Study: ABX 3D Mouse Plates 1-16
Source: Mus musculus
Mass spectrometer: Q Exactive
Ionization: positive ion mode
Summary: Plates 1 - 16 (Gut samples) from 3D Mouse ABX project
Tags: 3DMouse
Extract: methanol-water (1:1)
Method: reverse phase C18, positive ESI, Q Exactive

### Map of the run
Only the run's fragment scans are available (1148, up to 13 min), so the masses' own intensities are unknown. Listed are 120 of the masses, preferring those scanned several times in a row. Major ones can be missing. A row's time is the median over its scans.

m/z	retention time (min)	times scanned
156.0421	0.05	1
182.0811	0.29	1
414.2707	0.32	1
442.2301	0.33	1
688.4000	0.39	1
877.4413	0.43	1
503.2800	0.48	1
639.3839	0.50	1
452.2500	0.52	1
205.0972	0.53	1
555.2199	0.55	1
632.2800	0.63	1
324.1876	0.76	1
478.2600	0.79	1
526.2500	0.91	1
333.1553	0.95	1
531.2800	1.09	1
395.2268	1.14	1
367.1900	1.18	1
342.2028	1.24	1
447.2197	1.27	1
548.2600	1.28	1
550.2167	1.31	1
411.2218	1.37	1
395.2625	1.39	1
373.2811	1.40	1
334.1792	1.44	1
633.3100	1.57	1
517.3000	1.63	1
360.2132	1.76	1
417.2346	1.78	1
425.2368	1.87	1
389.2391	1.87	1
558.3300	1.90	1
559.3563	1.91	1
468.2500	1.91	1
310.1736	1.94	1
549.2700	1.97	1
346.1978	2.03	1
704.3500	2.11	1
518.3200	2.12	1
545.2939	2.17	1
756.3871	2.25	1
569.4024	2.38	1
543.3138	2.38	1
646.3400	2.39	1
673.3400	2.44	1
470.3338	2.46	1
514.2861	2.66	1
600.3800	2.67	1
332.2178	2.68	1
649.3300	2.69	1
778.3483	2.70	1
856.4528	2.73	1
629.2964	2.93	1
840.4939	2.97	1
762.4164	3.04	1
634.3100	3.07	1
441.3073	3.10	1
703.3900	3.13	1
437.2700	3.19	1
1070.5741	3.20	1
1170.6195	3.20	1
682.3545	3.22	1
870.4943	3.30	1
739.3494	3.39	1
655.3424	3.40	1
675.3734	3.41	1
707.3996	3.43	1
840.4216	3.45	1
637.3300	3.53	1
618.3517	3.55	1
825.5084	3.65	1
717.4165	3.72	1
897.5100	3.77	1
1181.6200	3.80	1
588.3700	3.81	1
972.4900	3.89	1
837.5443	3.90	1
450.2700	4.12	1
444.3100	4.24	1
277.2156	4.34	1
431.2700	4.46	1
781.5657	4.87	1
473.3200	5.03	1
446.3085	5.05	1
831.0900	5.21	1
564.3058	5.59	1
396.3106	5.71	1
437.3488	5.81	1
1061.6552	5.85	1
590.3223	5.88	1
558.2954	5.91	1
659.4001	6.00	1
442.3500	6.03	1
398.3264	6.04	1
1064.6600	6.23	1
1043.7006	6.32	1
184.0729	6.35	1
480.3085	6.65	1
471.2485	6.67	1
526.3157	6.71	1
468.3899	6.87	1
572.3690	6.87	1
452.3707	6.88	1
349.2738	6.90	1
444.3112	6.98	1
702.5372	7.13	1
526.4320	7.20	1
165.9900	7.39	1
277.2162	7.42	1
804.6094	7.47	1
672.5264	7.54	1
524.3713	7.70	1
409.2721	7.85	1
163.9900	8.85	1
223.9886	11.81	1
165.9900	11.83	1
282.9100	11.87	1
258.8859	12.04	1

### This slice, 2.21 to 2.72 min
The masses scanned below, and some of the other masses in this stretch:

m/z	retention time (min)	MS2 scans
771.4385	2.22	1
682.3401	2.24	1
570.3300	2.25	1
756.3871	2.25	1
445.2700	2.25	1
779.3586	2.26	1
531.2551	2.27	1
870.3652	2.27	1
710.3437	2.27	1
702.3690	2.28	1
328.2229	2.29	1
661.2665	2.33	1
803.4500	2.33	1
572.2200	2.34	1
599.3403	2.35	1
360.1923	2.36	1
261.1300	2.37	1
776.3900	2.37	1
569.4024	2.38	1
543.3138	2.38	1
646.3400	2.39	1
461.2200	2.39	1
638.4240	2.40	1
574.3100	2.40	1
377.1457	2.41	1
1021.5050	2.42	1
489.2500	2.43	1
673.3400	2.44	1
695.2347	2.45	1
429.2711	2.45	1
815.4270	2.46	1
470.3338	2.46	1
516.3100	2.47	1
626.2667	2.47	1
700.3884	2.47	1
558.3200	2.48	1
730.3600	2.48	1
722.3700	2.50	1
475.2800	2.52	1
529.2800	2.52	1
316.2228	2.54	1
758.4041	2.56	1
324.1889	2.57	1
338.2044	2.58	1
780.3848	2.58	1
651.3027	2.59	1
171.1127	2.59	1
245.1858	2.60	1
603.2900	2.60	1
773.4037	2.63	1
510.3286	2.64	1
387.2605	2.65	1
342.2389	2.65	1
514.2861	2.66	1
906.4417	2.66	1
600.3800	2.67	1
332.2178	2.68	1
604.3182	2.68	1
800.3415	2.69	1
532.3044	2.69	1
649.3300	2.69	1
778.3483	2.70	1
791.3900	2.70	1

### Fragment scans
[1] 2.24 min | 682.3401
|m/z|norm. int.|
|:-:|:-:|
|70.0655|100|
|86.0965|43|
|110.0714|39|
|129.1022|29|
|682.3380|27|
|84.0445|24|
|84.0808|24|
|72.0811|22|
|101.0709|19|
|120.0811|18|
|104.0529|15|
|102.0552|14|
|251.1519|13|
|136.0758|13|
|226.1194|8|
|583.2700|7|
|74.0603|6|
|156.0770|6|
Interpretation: Ion formula probably C28H49N7NaO11+. Another ion of the same compound would help confirm this. Confidence 0.73.
Peaks: 682.3380 = C28H49N7NaO11+ (precursor) | 583.2700 = C23H40N6NaO10+ (loss of C5H9NO) | 251.1519 = C15H20N2Na+ | 156.0770 = C6H10N3O2+ | 136.0758 = C8H10NO+ | 110.0714 = C5H8N3+ | 102.0552 = C4H8NO2+ | 101.0709 = C4H9N2O+ | 86.0965 = C5H12N+ | 84.0808 = C5H10N+ | 84.0445 = C4H6NO+ | 74.0603 = C3H8NO+ | 72.0811 = C4H10N+ | 70.0655 = C4H8N+

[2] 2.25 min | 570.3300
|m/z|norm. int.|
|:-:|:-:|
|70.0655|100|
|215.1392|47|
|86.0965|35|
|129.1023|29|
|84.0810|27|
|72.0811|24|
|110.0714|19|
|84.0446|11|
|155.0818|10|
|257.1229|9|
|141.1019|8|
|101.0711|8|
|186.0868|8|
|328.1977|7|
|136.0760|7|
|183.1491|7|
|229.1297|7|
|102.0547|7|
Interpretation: Ion formula probably C29H48NO10+. This spectrum alone may not be enough to confirm it. Confidence 0.74.
Peaks: 328.1977 = C13H30NO8+ | 257.1229 = C9H21O8+

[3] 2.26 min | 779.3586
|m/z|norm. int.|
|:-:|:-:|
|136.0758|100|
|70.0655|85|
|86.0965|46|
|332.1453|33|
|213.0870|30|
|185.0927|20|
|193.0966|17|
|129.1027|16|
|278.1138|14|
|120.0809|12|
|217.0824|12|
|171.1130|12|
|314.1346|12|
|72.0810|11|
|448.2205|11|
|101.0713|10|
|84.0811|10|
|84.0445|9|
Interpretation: Likely formula C34H50N8O13 ([M+H]+, ion C34H51N8O13+). Confidence 0.79.
Peaks: 448.2205 = C21H30N5O6+ | 332.1453 = C13H22N3O7+ | 314.1346 = C13H20N3O6+ | 278.1138 = C13H16N3O4+ | 217.0824 = C8H13N2O5+ | 213.0870 = C9H13N2O4+ | 193.0966 = C10H13N2O2+ | 185.0927 = C8H13N2O3+ | 171.1130 = C8H15N2O2+ | 136.0758 = C8H10NO+ | 101.0713 = C4H9N2O+ | 86.0965 = C5H12N+ | 84.0811 = C5H10N+ | 84.0445 = C4H6NO+ | 72.0810 = C4H10N+ | 70.0655 = C4H8N+

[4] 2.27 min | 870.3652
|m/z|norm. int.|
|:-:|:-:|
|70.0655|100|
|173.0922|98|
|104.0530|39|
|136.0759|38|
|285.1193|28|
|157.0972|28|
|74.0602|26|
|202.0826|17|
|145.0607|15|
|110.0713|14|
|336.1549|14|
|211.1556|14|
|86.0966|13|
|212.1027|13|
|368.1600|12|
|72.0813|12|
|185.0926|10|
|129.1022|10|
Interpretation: Low-mass fragments fit 173.0922 C7H13N2O3+, 157.0972 C7H13N2O2+, 145.0607 C5H9N2O3+, 136.0759 C8H10NO+, 110.0713 C5H8N3+, 86.0966 C5H12N+, 74.0602 C3H8NO+, 72.0813 C4H10N+, 70.0655 C4H8N+. Commonly read as 136.0759 (tyrosine immonium), 70.0655 (proline immonium), though other structures fit.

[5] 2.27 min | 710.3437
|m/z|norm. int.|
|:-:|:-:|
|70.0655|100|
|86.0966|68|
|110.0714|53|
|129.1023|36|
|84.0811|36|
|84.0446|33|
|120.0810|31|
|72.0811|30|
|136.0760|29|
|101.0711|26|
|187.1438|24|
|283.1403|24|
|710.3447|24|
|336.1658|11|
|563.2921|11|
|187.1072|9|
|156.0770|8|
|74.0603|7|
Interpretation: Low-mass fragments fit 156.0770 C6H10N3O2+, 136.0760 C8H10NO+, 110.0714 C5H8N3+, 101.0711 C4H9N2O+, 86.0966 C5H12N+, 84.0811 C5H10N+, 84.0446 C4H6NO+, 74.0603 C3H8NO+, 72.0811 C4H10N+, 70.0655 C4H8N+. Commonly read as 136.0760 (tyrosine immonium), 110.0714 (histidine immonium), 86.0966 (leucine or isoleucine immonium), though other structures fit.

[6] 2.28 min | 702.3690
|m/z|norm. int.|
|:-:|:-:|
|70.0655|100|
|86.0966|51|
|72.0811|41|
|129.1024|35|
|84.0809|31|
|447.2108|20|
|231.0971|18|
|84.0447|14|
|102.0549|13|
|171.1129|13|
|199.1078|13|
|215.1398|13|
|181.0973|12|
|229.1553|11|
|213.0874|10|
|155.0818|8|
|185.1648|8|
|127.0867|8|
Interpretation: Low-mass fragments fit 171.1129 C8H15N2O2+, 155.0818 C7H11N2O2+, 127.0867 C6H11N2O+, 102.0549 C4H8NO2+, 86.0966 C5H12N+, 84.0809 C5H10N+, 84.0447 C4H6NO+, 72.0811 C4H10N+, 70.0655 C4H8N+. Commonly read as 86.0966 (leucine or isoleucine immonium), 84.0809 (lysine or pipecolate immonium), 70.0655 (proline immonium), though other structures fit.

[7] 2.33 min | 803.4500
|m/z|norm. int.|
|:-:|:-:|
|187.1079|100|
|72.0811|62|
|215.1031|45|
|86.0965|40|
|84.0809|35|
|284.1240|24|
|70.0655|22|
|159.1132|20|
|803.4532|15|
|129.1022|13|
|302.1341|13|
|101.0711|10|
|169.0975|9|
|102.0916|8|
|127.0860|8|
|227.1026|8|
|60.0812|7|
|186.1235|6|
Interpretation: Low-mass fragments fit 169.0975 C8H13N2O2+, 159.1132 C7H15N2O2+, 102.0916 C5H12NO+, 101.0711 C4H9N2O+, 86.0965 C5H12N+, 84.0809 C5H10N+, 72.0811 C4H10N+, 70.0655 C4H8N+, 60.0812 C3H10N+. Commonly read as 86.0965 (leucine or isoleucine immonium), 84.0809 (lysine or pipecolate immonium), 70.0655 (proline immonium), though other structures fit.

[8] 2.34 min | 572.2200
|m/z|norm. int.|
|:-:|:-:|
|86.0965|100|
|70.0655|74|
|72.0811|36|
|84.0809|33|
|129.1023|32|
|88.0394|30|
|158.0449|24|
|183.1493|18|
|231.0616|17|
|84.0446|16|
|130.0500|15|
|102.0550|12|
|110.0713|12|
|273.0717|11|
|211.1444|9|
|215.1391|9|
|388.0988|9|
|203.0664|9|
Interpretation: Low-mass fragments fit 130.0500 C5H8NO3+, 110.0713 C5H8N3+, 102.0550 C4H8NO2+, 88.0394 C3H6NO2+, 86.0965 C5H12N+, 84.0809 C5H10N+, 84.0446 C4H6NO+, 72.0811 C4H10N+, 70.0655 C4H8N+. Commonly read as 86.0965 (leucine or isoleucine immonium), 84.0809 (lysine or pipecolate immonium), 84.0446 (glutamate or glutamine fragment), though other structures fit. Candidate ion formulas, none certain: C23H34N5O12+ 0.23.

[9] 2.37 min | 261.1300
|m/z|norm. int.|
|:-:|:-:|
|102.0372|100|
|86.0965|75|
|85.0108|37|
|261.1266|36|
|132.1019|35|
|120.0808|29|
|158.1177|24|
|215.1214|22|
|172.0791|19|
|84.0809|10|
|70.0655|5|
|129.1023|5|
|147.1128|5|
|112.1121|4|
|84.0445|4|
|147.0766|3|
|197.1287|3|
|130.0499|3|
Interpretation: Unassigned.

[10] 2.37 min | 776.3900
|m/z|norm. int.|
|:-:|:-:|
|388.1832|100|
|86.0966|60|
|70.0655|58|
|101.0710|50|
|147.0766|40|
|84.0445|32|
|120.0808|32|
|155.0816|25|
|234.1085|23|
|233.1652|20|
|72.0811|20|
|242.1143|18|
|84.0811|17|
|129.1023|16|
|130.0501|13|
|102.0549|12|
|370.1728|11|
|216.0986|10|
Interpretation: Low-mass fragments fit 155.0816 C7H11N2O2+, 147.0766 C5H11N2O3+, 130.0501 C5H8NO3+, 102.0549 C4H8NO2+, 101.0710 C4H9N2O+, 86.0966 C5H12N+, 84.0811 C5H10N+, 84.0445 C4H6NO+, 72.0811 C4H10N+, 70.0655 C4H8N+. Commonly read as 86.0966 (leucine or isoleucine immonium), 84.0811 (lysine or pipecolate immonium), 84.0445 (glutamate or glutamine fragment), though other structures fit.

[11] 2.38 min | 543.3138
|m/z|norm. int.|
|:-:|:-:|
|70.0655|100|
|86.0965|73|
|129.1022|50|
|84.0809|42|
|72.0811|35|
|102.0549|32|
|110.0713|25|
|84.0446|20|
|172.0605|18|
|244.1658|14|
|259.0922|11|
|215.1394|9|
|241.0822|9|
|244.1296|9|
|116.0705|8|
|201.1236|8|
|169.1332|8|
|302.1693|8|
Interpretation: Likely formula C24H42N6O8 ([M+H]+, ion C24H43N6O8+). Confidence 0.80.
Peaks: 259.0922 = C10H15N2O6+ | 244.1658 = C11H22N3O3+ | 244.1296 = C10H18N3O4+ | 241.0822 = C10H13N2O5+ | 215.1394 = C10H19N2O3+ | 201.1236 = C9H17N2O3+ | 172.0605 = C7H10NO4+ | 169.1332 = C9H17N2O+ | 116.0705 = C5H10NO2+ | 110.0713 = C5H8N3+ | 102.0549 = C4H8NO2+ | 86.0965 = C5H12N+ | 84.0809 = C5H10N+ | 84.0446 = C4H6NO+ | 72.0811 = C4H10N+ | 70.0655 = C4H8N+

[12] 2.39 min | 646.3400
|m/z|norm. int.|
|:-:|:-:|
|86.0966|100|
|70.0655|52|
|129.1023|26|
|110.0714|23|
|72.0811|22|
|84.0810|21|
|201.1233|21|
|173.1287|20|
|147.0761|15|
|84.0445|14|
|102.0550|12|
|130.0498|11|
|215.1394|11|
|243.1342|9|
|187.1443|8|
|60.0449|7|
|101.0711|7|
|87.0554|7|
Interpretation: Ion formula probably C27H48N7O11+. Another ion of the same compound would help confirm this. Confidence 0.60.
Peaks: 243.1342 = C11H19N2O4+ | 215.1394 = C10H19N2O3+ | 201.1233 = C9H17N2O3+ | 187.1443 = C9H19N2O2+ | 173.1287 = C8H17N2O2+ | 147.0761 = C5H11N2O3+ | 130.0498 = C5H8NO3+ | 110.0714 = C5H8N3+ | 102.0550 = C4H8NO2+ | 101.0711 = C4H9N2O+ | 87.0554 = C3H7N2O+ | 86.0966 = C5H12N+ | 84.0810 = C5H10N+ | 84.0445 = C4H6NO+ | 72.0811 = C4H10N+ | 70.0655 = C4H8N+ | 60.0449 = C2H6NO+

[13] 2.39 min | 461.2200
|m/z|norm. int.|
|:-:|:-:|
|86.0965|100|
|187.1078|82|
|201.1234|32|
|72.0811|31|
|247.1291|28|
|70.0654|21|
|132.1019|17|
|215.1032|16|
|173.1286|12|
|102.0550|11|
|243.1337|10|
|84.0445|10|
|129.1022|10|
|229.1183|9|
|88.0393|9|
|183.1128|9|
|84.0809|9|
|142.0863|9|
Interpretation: Low-mass fragments fit 173.1286 C8H17N2O2+, 142.0863 C7H12NO2+, 132.1019 C6H14NO2+, 102.0550 C4H8NO2+, 88.0393 C3H6NO2+, 86.0965 C5H12N+, 84.0809 C5H10N+, 84.0445 C4H6NO+, 72.0811 C4H10N+, 70.0654 C4H8N+. Commonly read as 86.0965 (leucine or isoleucine immonium), 70.0654 (proline immonium), though other structures fit.

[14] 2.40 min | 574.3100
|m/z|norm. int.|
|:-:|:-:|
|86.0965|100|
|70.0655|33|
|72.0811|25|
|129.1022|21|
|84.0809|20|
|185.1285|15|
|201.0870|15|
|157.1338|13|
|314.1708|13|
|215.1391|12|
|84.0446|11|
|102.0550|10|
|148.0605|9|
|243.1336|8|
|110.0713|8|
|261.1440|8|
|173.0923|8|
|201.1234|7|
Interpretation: Ion formula probably C25H44N5O10+. This spectrum alone may not be enough to confirm it. Confidence 0.71.
Peaks: 314.1708 = C14H24N3O5+ | 261.1440 = C11H21N2O5+ | 243.1336 = C11H19N2O4+ | 215.1391 = C10H19N2O3+ | 201.1234 = C9H17N2O3+ | 201.0870 = C8H13N2O4+ | 185.1285 = C9H17N2O2+ | 173.0923 = C7H13N2O3+ | 157.1338 = C8H17N2O+ | 148.0605 = C5H10NO4+ | 110.0713 = C5H8N3+ | 102.0550 = C4H8NO2+ | 86.0965 = C5H12N+ | 84.0809 = C5H10N+ | 84.0446 = C4H6NO+ | 72.0811 = C4H10N+ | 70.0655 = C4H8N+

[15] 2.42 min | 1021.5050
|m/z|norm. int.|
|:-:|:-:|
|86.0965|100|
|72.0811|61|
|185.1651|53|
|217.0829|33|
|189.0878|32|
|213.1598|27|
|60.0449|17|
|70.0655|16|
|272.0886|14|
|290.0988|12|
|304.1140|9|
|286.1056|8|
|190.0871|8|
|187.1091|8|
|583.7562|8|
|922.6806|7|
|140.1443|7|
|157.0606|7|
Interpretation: Low-mass fragments fit 157.0606 C6H9N2O3+, 86.0965 C5H12N+, 72.0811 C4H10N+, 70.0655 C4H8N+, 60.0449 C2H6NO+. Commonly read as 86.0965 (leucine or isoleucine immonium), 70.0655 (proline immonium), though other structures fit.

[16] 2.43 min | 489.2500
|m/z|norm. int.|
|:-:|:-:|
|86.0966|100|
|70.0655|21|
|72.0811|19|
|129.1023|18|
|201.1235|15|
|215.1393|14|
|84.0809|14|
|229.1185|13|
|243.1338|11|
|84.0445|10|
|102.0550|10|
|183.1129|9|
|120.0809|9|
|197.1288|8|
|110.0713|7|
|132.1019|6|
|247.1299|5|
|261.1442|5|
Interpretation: Low-mass fragments fit 132.1019 C6H14NO2+, 110.0713 C5H8N3+, 102.0550 C4H8NO2+, 86.0966 C5H12N+, 84.0809 C5H10N+, 84.0445 C4H6NO+, 72.0811 C4H10N+, 70.0655 C4H8N+. Commonly read as 86.0966 (leucine or isoleucine immonium), 70.0655 (proline immonium), though other structures fit.

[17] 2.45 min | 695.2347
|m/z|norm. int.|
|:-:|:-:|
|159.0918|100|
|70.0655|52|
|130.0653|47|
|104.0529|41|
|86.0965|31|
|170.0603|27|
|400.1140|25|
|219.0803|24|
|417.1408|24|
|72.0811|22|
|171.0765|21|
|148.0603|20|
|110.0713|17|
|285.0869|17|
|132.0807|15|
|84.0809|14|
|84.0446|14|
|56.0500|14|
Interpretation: Likely formula C29H38N6O12S ([M+H]+, ion C29H39N6O12S+). Confidence 0.90.
Peaks: 171.0765 = C7H11N2O3+ | 159.0918 = C10H11N2+ | 148.0603 = C5H10NO4+ | 132.0807 = C9H10N+ | 130.0653 = C9H8N+ | 110.0713 = C5H8N3+ | 104.0529 = C4H10NS+ | 86.0965 = C5H12N+ | 84.0809 = C5H10N+ | 84.0446 = C4H6NO+ | 72.0811 = C4H10N+ | 70.0655 = C4H8N+ | 56.0500 = C3H6N+
Candidates for C29H38N6O12S [M+H]+, with the chance of each: CSCCC(NC(=O)C(CC(=O)O)NC(=O)C(CC(=O)O)NC(=O)C(N)Cc1c[nH]c2ccccc12)C(=O)NC(CCC(=O)O)C(=O)O (in silico) (0.23) | none of these (0.77)

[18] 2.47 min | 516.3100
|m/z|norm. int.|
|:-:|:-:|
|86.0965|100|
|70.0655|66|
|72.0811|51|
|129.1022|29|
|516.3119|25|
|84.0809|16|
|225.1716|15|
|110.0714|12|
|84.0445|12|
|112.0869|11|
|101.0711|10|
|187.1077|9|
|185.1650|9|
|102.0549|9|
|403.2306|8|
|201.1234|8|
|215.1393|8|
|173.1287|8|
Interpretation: Low-mass fragments fit 173.1287 C8H17N2O2+, 112.0869 C5H10N3+, 110.0714 C5H8N3+, 102.0549 C4H8NO2+, 101.0711 C4H9N2O+, 86.0965 C5H12N+, 84.0809 C5H10N+, 84.0445 C4H6NO+, 72.0811 C4H10N+, 70.0655 C4H8N+. Commonly read as 86.0965 (leucine or isoleucine immonium), 84.0809 (lysine or pipecolate immonium), 70.0655 (proline immonium), though other structures fit. Candidate ion formulas, none certain: C25H46N3O6S+ 0.47.

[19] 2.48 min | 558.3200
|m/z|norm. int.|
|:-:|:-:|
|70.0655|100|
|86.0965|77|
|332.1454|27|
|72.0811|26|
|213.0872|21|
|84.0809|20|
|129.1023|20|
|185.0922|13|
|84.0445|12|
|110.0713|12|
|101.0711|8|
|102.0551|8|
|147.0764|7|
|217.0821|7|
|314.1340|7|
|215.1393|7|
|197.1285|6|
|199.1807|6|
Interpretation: Low-mass fragments fit 147.0764 C5H11N2O3+, 110.0713 C5H8N3+, 102.0551 C4H8NO2+, 101.0711 C4H9N2O+, 86.0965 C5H12N+, 84.0809 C5H10N+, 84.0445 C4H6NO+, 72.0811 C4H10N+, 70.0655 C4H8N+. Commonly read as 86.0965 (leucine or isoleucine immonium), 84.0809 (lysine or pipecolate immonium), 70.0655 (proline immonium), though other structures fit.

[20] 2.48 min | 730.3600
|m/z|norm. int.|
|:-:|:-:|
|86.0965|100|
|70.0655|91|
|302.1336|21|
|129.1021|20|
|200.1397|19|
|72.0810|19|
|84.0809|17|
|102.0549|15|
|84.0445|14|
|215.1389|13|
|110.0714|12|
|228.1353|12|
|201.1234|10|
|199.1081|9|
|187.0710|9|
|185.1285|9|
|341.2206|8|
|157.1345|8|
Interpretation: Ion formula probably C43H48N5O6+. Confidence 0.55.
Peaks: 302.1336 = C12H20N3O6+ | 228.1353 = C10H18N3O3+ | 215.1389 = C10H19N2O3+ | 201.1234 = C9H17N2O3+ | 200.1397 = C9H18N3O2+ | 199.1081 = C9H15N2O3+ | 187.0710 = C7H11N2O4+ | 185.1285 = C9H17N2O2+ | 157.1345 = C8H17N2O+ | 110.0714 = C5H8N3+ | 102.0549 = C4H8NO2+ | 86.0965 = C5H12N+ | 84.0809 = C5H10N+ | 84.0445 = C4H6NO+ | 72.0810 = C4H10N+ | 70.0655 = C4H8N+

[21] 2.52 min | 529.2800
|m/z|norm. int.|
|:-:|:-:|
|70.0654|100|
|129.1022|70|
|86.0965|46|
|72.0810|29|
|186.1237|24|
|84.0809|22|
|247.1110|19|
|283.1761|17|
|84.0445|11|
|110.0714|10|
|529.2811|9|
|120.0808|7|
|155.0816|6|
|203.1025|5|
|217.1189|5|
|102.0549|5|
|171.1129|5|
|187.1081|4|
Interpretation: Ion formula probably C23H41N6O6S+. Confidence 0.88.
Peaks: 529.2811 = C23H41N6O6S+ (precursor) | 283.1761 = C13H23N4O3+ | 203.1025 = C8H15N2O4+ | 187.1081 = C8H15N2O3+ | 186.1237 = C8H16N3O2+ | 171.1129 = C8H15N2O2+ | 155.0816 = C7H11N2O2+ | 110.0714 = C5H8N3+ | 102.0549 = C4H8NO2+ | 86.0965 = C5H12N+ | 84.0809 = C5H10N+ | 84.0445 = C4H6NO+ | 72.0810 = C4H10N+ | 70.0654 = C4H8N+

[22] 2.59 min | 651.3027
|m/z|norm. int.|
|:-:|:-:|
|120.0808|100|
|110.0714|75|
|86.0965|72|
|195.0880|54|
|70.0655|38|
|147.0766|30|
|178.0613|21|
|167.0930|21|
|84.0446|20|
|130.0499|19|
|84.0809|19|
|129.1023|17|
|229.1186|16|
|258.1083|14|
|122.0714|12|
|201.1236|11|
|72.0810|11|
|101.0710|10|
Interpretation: Low-mass fragments fit 167.0930 C7H11N4O+, 147.0766 C5H11N2O3+, 130.0499 C5H8NO3+, 122.0714 C6H8N3+, 110.0714 C5H8N3+, 101.0710 C4H9N2O+, 86.0965 C5H12N+, 84.0809 C5H10N+, 84.0446 C4H6NO+, 72.0810 C4H10N+, 70.0655 C4H8N+. Commonly read as 110.0714 (histidine immonium), 86.0965 (leucine or isoleucine immonium), 84.0809 (lysine or pipecolate immonium), though other structures fit.

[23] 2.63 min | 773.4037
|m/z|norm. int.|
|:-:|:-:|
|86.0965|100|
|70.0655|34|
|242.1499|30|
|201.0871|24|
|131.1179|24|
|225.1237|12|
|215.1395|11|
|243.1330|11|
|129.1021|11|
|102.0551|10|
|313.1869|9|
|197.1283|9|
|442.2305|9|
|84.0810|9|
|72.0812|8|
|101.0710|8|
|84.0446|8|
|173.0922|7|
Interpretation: Low-mass fragments fit 173.0922 C7H13N2O3+, 131.1179 C6H15N2O+, 102.0551 C4H8NO2+, 101.0710 C4H9N2O+, 86.0965 C5H12N+, 84.0810 C5H10N+, 84.0446 C4H6NO+, 72.0812 C4H10N+, 70.0655 C4H8N+. Commonly read as 86.0965 (leucine or isoleucine immonium), 70.0655 (proline immonium), though other structures fit.

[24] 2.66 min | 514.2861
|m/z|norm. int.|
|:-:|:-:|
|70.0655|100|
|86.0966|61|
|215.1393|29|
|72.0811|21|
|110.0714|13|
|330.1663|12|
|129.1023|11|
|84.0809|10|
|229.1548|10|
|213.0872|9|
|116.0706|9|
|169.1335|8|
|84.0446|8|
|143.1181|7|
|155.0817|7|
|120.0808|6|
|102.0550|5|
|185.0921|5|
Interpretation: Ion formula probably C23H40N5O8+. Confidence 0.69.
Peaks: 330.1663 = C14H24N3O6+ (loss of C9H16N2O2) | 229.1548 = C11H21N2O3+ | 215.1393 = C10H19N2O3+ | 213.0872 = C9H13N2O4+ | 185.0921 = C8H13N2O3+ | 169.1335 = C9H17N2O+ | 155.0817 = C7H11N2O2+ | 143.1181 = C7H15N2O+ | 116.0706 = C5H10NO2+ | 110.0714 = C5H8N3+ | 102.0550 = C4H8NO2+ | 86.0966 = C5H12N+ | 84.0809 = C5H10N+ | 84.0446 = C4H6NO+ | 72.0811 = C4H10N+ | 70.0655 = C4H8N+

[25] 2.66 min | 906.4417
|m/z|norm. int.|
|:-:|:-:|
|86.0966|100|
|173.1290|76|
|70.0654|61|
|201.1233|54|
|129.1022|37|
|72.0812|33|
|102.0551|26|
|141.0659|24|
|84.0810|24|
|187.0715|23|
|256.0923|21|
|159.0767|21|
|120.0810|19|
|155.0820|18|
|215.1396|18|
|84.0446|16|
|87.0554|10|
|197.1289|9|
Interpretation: Likely formula C37H63N9O17 ([M+H]+, ion C37H64N9O17+). Confidence 0.76.
Peaks: 256.0923 = C10H14N3O5+ | 215.1396 = C10H19N2O3+ | 201.1233 = C9H17N2O3+ | 197.1289 = C10H17N2O2+ | 187.0715 = C7H11N2O4+ | 173.1290 = C8H17N2O2+ | 159.0767 = C6H11N2O3+ | 155.0820 = C7H11N2O2+ | 141.0659 = C6H9N2O2+ | 102.0551 = C4H8NO2+ | 87.0554 = C3H7N2O+ | 86.0966 = C5H12N+ | 84.0810 = C5H10N+ | 84.0446 = C4H6NO+ | 72.0812 = C4H10N+ | 70.0654 = C4H8N+

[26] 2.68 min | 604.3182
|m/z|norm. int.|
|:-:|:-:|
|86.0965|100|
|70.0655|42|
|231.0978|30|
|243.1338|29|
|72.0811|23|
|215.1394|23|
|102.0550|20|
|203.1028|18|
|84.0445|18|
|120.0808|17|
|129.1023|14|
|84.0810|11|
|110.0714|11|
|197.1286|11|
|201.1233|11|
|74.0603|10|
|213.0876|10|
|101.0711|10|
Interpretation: Likely formula C26H45N5O11 ([M+H]+, ion C26H46N5O11+). Confidence 0.80.
Peaks: 243.1338 = C11H19N2O4+ | 231.0978 = C9H15N2O5+ | 215.1394 = C10H19N2O3+ | 213.0876 = C9H13N2O4+ | 203.1028 = C8H15N2O4+ | 201.1233 = C9H17N2O3+ | 197.1286 = C10H17N2O2+ | 110.0714 = C5H8N3+ | 102.0550 = C4H8NO2+ | 101.0711 = C4H9N2O+ | 86.0965 = C5H12N+ | 84.0810 = C5H10N+ | 84.0445 = C4H6NO+ | 74.0603 = C3H8NO+ | 72.0811 = C4H10N+ | 70.0655 = C4H8N+

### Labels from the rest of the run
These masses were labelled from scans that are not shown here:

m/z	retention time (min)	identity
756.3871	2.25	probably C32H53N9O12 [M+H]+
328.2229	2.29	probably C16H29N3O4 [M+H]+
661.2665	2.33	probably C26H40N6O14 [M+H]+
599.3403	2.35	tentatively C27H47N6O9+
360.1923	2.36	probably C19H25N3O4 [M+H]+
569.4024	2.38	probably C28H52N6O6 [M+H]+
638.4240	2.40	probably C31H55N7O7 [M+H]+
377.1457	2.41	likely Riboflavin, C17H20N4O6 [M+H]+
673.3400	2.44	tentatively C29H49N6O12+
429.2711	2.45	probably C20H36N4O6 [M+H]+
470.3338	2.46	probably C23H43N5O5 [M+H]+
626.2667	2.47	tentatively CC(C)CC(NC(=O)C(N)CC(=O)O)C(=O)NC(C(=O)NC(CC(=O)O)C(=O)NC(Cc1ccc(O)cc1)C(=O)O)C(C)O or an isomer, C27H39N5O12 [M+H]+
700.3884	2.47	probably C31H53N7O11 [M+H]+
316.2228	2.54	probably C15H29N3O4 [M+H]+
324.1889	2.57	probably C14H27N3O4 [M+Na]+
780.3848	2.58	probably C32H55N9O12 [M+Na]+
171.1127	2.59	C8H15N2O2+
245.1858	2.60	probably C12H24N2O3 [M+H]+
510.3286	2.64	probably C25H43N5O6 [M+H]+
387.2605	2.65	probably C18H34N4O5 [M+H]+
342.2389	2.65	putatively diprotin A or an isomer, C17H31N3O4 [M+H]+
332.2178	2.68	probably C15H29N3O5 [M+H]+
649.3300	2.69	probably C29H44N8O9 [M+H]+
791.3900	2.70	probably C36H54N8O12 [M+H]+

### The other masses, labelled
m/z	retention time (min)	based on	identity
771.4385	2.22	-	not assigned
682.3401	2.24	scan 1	tentatively C28H49N7NaO11+
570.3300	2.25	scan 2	tentatively C29H48NO10+
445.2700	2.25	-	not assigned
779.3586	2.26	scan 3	probably C34H50N8O13 [M+H]+
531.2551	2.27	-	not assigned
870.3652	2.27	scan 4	not assigned
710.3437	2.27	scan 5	not assigned
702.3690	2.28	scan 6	not assigned
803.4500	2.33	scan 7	not assigned
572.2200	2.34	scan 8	not assigned
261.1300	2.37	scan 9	not assigned
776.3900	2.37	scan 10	not assigned
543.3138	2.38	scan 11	probably C24H42N6O8 [M+H]+
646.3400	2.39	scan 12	tentatively C27H48N7O11+
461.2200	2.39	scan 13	not assigned
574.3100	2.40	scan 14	tentatively C25H44N5O10+
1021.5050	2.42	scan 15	not assigned
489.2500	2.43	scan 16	not assigned
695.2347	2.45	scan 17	probably C29H38N6O12S [M+H]+
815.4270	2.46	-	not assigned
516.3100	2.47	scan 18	not assigned
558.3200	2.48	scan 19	not assigned
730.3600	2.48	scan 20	tentatively C43H48N5O6+
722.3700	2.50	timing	probably [M+Na]+ of the molecule that gives 700.3884 (C31H53N7O11)
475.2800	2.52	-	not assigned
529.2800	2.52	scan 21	tentatively C23H41N6O6S+
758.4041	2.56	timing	probably [M+H]+ of the molecule that gives 780.3848 (C32H55N9O12)
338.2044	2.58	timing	probably [M+Na]+ of the molecule that gives 316.2228 (C15H29N3O4)
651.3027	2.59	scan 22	not assigned
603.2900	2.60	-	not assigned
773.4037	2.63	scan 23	not assigned
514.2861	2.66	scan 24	tentatively C23H40N5O8+
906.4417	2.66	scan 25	probably C37H63N9O17 [M+H]+
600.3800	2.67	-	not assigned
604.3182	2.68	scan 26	probably C26H45N5O11 [M+H]+
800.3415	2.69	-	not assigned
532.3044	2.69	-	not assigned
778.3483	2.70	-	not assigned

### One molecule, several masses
- At 2.47 min, 2 masses probably come from one molecule, C31H53N7O11: 700.3884 [M+H]+ and 722.3700 [M+Na]+.
- At 2.54 min, 2 masses probably come from one molecule, C15H29N3O4: 316.2228 [M+H]+ and 338.2044 [M+Na]+.
- At 2.58 min, 2 masses probably come from one molecule, C32H55N9O12: 780.3848 [M+Na]+ and 758.4041 [M+H]+.